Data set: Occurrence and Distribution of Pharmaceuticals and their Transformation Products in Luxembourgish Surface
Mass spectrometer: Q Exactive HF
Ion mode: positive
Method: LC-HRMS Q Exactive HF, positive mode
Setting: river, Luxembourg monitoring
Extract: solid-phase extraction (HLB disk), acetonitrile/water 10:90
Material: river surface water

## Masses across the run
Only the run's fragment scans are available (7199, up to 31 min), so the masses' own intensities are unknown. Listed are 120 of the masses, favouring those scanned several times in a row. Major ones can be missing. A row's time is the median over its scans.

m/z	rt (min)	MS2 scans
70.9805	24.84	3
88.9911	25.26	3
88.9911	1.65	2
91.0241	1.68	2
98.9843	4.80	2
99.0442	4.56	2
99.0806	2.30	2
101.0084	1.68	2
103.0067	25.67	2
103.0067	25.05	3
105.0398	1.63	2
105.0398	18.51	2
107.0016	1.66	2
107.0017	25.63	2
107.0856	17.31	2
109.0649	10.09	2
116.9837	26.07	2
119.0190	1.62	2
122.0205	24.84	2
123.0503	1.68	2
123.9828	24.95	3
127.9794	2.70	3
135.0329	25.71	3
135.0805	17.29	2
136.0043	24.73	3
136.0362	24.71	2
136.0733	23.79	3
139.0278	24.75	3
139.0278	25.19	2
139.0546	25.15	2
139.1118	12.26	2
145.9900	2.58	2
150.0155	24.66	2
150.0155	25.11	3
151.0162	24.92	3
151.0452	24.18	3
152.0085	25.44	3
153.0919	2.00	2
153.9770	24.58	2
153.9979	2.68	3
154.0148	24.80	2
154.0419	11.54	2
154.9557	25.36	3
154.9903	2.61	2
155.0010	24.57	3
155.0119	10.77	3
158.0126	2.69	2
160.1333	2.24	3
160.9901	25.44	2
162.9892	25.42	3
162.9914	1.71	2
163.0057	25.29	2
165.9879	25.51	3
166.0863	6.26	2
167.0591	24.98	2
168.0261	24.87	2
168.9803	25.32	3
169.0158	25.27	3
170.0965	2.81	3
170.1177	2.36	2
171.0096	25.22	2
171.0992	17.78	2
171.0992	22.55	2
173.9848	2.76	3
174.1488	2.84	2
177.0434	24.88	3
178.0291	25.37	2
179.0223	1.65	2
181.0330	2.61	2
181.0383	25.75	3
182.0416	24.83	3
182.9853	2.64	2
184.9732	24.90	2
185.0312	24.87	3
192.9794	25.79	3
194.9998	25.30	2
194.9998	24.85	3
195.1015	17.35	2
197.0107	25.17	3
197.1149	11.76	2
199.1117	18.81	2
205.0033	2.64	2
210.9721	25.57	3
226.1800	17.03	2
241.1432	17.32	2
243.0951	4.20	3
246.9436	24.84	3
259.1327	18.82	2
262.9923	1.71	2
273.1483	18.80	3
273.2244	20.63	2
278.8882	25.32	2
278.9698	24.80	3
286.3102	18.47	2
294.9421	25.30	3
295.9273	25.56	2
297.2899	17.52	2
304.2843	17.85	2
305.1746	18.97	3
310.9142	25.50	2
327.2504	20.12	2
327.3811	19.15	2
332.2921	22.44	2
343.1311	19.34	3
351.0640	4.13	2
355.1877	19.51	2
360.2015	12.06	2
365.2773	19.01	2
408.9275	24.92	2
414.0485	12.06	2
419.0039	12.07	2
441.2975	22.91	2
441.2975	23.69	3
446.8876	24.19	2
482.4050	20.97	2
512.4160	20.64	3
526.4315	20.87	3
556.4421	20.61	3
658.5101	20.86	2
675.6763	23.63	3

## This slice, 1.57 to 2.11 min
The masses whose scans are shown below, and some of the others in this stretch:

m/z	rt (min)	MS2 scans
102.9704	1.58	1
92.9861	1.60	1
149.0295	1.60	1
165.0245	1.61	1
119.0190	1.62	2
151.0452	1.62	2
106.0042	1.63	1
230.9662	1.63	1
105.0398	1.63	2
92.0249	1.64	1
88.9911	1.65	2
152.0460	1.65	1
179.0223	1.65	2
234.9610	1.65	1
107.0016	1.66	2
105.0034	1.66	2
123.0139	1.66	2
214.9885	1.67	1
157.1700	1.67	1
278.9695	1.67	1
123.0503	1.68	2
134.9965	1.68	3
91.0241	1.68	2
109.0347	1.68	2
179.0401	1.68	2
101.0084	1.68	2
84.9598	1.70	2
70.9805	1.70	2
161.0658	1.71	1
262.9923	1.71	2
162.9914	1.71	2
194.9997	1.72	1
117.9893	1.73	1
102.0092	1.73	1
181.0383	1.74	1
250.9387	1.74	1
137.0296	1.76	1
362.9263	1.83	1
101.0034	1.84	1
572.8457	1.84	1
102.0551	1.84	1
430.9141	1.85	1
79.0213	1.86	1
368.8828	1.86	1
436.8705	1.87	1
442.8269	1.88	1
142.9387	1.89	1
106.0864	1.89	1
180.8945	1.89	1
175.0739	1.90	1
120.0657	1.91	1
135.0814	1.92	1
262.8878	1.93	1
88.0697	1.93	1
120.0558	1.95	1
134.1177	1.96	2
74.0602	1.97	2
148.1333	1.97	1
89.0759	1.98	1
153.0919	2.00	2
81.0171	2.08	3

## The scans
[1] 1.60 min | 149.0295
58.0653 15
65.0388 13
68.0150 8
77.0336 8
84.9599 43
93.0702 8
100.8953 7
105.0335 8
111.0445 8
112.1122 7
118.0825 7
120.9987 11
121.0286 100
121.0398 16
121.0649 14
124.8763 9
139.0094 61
Mass differences fit C2H4 to 120.9987. Formula: undetermined. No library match.

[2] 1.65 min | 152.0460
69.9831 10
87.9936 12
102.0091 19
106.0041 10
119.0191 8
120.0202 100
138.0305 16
Likely formula C6H5N3O2 ([M+H]+, ion C6H6N3O2+).
Peak formulas, by exact mass: 106.0041 C4N3O+ loss of C2H6O; 138.0305 C5H4N3O2+ loss of CH2

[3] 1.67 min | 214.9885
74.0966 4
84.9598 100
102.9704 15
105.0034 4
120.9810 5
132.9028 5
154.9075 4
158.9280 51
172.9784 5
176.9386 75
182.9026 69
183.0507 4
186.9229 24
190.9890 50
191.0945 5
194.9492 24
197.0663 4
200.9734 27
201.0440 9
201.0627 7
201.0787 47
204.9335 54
Likely inorganic or metal-containing ion.

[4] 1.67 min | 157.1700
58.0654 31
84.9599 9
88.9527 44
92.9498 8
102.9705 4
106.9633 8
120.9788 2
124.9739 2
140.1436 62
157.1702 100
Tentatively 4-Amino-2,2,6,6-tetramethylpyridine, CC1(C)CC(N)CC(C)(C)N1 (C9H20N2, [M+H]+).
Peak formulas, by exact mass: 58.0654 C3H8N+ loss of C6H13N; 140.1436 C9H18N+ loss of NH3; 157.1702 C9H21N2+ (precursor)
Candidates for C9H20N2 [M+H]+, with the chance of each: 4-Amino-2,2,6,6-tetramethylpyridine, CC1(C)CC(N)CC(C)(C)N1: 0.59; none of these: 0.41

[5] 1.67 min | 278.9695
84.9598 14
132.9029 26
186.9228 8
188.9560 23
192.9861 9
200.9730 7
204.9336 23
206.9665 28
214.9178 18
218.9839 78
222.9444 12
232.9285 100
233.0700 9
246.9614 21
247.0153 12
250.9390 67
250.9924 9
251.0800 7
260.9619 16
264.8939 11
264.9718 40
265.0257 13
Likely inorganic or metal-containing ion.

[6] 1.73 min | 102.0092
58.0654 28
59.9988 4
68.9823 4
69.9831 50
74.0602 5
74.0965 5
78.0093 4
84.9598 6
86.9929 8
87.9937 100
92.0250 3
Mass differences fit CH4O to 69.9831. Formula: undetermined. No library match.

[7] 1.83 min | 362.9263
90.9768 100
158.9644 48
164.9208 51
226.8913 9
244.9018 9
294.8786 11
Likely salt cluster ion.

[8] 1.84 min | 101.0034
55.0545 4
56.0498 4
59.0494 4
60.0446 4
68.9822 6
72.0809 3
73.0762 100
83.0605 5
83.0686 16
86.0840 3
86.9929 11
The ion is C2H6NaOS+. Another ion of the same compound would help confirm this.

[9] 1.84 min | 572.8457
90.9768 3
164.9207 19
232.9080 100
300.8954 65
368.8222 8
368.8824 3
Likely inorganic or metal-containing ion.

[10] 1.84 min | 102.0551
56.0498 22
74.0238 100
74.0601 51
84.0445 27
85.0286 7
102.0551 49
Likely Homoserine lactone, NC1CCOC1=O (C4H7NO2, [M+H]+).
Peak formulas, by exact mass: 56.0498 C3H6N+ loss of CH2O2; 74.0238 C2H4NO2+ loss of C2H4; 74.0601 C3H8NO+ loss of CO; 84.0445 C4H6NO+ loss of H2O; 85.0286 C4H5O2+ loss of NH3; 102.0551 C4H8NO2+ (precursor)
Candidates for C4H7NO2 [M+H]+, with the chance of each: Homoserine lactone, NC1CCOC1=O: 0.76; none of these: 0.24

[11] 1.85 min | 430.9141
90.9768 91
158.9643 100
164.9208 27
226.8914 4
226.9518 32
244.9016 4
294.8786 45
Likely salt cluster ion.

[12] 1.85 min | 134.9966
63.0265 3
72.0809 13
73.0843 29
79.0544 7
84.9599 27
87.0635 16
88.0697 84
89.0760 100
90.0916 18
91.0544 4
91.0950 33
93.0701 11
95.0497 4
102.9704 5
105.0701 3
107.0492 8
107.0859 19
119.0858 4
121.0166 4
Likely inorganic or metal-containing ion. This scan alone may not settle the call.

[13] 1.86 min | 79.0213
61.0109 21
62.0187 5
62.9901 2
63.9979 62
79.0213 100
[M+H]+ of C2H6OS: Dimethyl sulfoxide, C[S+](C)[O-].
Peak formulas, by exact mass: 61.0109 C2H5S+ loss of H2O; 79.0213 C2H7OS+ (precursor)
Candidates for C2H6OS [M+H]+, with the chance of each: Dimethyl sulfoxide, C[S+](C)[O-]: 0.90; none of these: 0.10

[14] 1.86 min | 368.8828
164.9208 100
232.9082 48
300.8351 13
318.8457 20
Likely inorganic or metal-containing ion.

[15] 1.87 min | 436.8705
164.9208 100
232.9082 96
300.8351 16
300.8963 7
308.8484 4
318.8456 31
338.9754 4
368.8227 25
Likely inorganic or metal-containing ion.

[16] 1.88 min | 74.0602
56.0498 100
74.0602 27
Likely formula C3H7NO ([M+H]+, ion C3H8NO+).
Peak formulas, by exact mass: 56.0498 C3H6N+ loss of H2O; 74.0602 C3H8NO+ (precursor)
Candidates for C3H7NO [M+H]+, with the chance of each: Aminoacetone, CC(=O)CN: 0.24; Acetone oxime, CC(C)=NO: 0.06; N-Methylacetamide, CNC(C)=O: 0.03; 3-Aminopropanal, NCCC=O: 0.03; none of these: 0.64

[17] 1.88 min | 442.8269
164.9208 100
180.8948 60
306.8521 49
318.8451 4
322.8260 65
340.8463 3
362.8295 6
Likely inorganic or metal-containing ion.

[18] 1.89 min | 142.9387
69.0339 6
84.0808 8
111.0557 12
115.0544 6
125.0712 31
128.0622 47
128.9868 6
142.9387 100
Formula: undetermined. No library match.

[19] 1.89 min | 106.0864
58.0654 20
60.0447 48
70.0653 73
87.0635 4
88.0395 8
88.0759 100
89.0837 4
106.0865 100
Likely Diethanolamine, OCCNCCO (C4H11NO2, [M+H]+). Class: Organonitrogen compounds.
Peak formulas, by exact mass: 58.0654 C3H8N+ loss of CH4O2; 60.0447 C2H6NO+ loss of C2H6O; 70.0653 C4H8N+ loss of 2 H2O; 88.0759 C4H10NO+ loss of H2O; 106.0865 C4H12NO2+ (precursor)
Candidates for C4H11NO2 [M+H]+, with the chance of each: Diethanolamine, OCCNCCO: 0.90; none of these: 0.10

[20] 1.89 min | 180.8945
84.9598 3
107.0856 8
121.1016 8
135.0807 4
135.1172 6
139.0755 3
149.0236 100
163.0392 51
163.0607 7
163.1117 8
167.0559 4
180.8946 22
Likely inorganic or metal-containing ion. This scan alone may not settle the call.

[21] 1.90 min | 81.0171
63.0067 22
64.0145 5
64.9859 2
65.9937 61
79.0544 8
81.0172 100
Mass differences fit H2O to 63.0067. Formula: undetermined. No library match.

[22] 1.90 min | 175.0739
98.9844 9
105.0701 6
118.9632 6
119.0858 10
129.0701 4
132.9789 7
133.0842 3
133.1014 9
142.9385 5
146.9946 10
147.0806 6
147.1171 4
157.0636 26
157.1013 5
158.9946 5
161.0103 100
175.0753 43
Likely formula C11H10O2 ([M+H]+, ion C11H11O2+).

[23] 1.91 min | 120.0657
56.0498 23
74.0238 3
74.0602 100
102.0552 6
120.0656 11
Likely formula C4H9NO3 ([M+H]+, ion C4H10NO3+). Class: Carboxylic acids and derivatives.
Peak formulas, by exact mass: 56.0498 C3H6N+ loss of CH2O2 + H2O; 74.0602 C3H8NO+ loss of CH2O2; 102.0552 C4H8NO2+ loss of H2O; 120.0656 C4H10NO3+ (precursor)
Candidates for C4H9NO3 [M+H]+, with the chance of each: threonine, CC(O)C(N)C(=O)O: 0.16; none of these: 0.84

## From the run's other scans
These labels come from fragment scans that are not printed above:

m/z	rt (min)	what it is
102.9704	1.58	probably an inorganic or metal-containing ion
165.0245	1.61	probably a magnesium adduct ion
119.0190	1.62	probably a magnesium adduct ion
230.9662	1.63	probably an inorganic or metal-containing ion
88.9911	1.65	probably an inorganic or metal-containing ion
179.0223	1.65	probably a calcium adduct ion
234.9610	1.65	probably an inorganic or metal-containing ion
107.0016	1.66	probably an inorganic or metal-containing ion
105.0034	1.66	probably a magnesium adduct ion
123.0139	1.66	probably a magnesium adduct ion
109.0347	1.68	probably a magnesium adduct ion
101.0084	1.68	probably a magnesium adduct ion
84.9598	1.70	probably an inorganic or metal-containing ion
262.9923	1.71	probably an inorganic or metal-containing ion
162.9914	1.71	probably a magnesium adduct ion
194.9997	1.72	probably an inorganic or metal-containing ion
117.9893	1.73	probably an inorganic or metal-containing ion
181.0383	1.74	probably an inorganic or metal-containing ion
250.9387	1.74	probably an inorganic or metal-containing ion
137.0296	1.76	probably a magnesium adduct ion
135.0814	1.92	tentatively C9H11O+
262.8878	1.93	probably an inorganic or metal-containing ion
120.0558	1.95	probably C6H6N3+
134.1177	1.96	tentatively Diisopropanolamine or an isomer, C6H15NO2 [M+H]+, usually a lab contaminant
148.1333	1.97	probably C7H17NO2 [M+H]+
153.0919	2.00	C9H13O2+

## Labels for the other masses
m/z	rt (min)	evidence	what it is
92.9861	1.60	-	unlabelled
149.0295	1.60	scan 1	unlabelled
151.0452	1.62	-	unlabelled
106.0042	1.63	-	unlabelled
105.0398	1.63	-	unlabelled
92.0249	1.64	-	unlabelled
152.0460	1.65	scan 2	probably C6H5N3O2 [M+H]+
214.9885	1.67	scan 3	probably an inorganic or metal-containing ion
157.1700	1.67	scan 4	tentatively 4-Amino-2,2,6,6-tetramethylpyridine, C9H20N2 [M+H]+, usually a lab contaminant
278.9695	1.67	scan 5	probably an inorganic or metal-containing ion
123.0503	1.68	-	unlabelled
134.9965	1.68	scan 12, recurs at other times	probably an inorganic or metal-containing ion (perhaps background, or a peak's tail)
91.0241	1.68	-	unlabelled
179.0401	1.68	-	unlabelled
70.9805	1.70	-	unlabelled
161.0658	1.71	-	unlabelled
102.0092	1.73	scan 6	unlabelled
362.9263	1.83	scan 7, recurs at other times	probably a salt cluster ion (perhaps background, or a peak's tail)
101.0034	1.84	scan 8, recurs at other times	probably C2H6NaOS+ (perhaps background, or a peak's tail)
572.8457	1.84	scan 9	probably an inorganic or metal-containing ion
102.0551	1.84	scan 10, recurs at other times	likely Homoserine lactone, C4H7NO2 [M+H]+ (perhaps background, or a peak's tail)
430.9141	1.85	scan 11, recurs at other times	probably a salt cluster ion (perhaps background, or a peak's tail)
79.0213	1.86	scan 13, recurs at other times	Dimethyl sulfoxide, C2H6OS [M+H]+, usually a lab contaminant (perhaps background, or a peak's tail)
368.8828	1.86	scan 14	probably an inorganic or metal-containing ion
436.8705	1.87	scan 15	probably an inorganic or metal-containing ion
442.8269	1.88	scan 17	probably an inorganic or metal-containing ion
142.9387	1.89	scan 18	unlabelled
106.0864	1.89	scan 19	likely Diethanolamine, C4H11NO2 [M+H]+, usually a lab contaminant
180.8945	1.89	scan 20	probably an inorganic or metal-containing ion
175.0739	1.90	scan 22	probably C11H10O2 [M+H]+
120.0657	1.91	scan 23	probably C4H9NO3 [M+H]+
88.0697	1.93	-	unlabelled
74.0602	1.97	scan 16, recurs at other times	probably C3H7NO [M+H]+ (perhaps background, or a peak's tail)
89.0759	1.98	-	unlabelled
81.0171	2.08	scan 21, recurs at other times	unlabelled (perhaps background, or a peak's tail)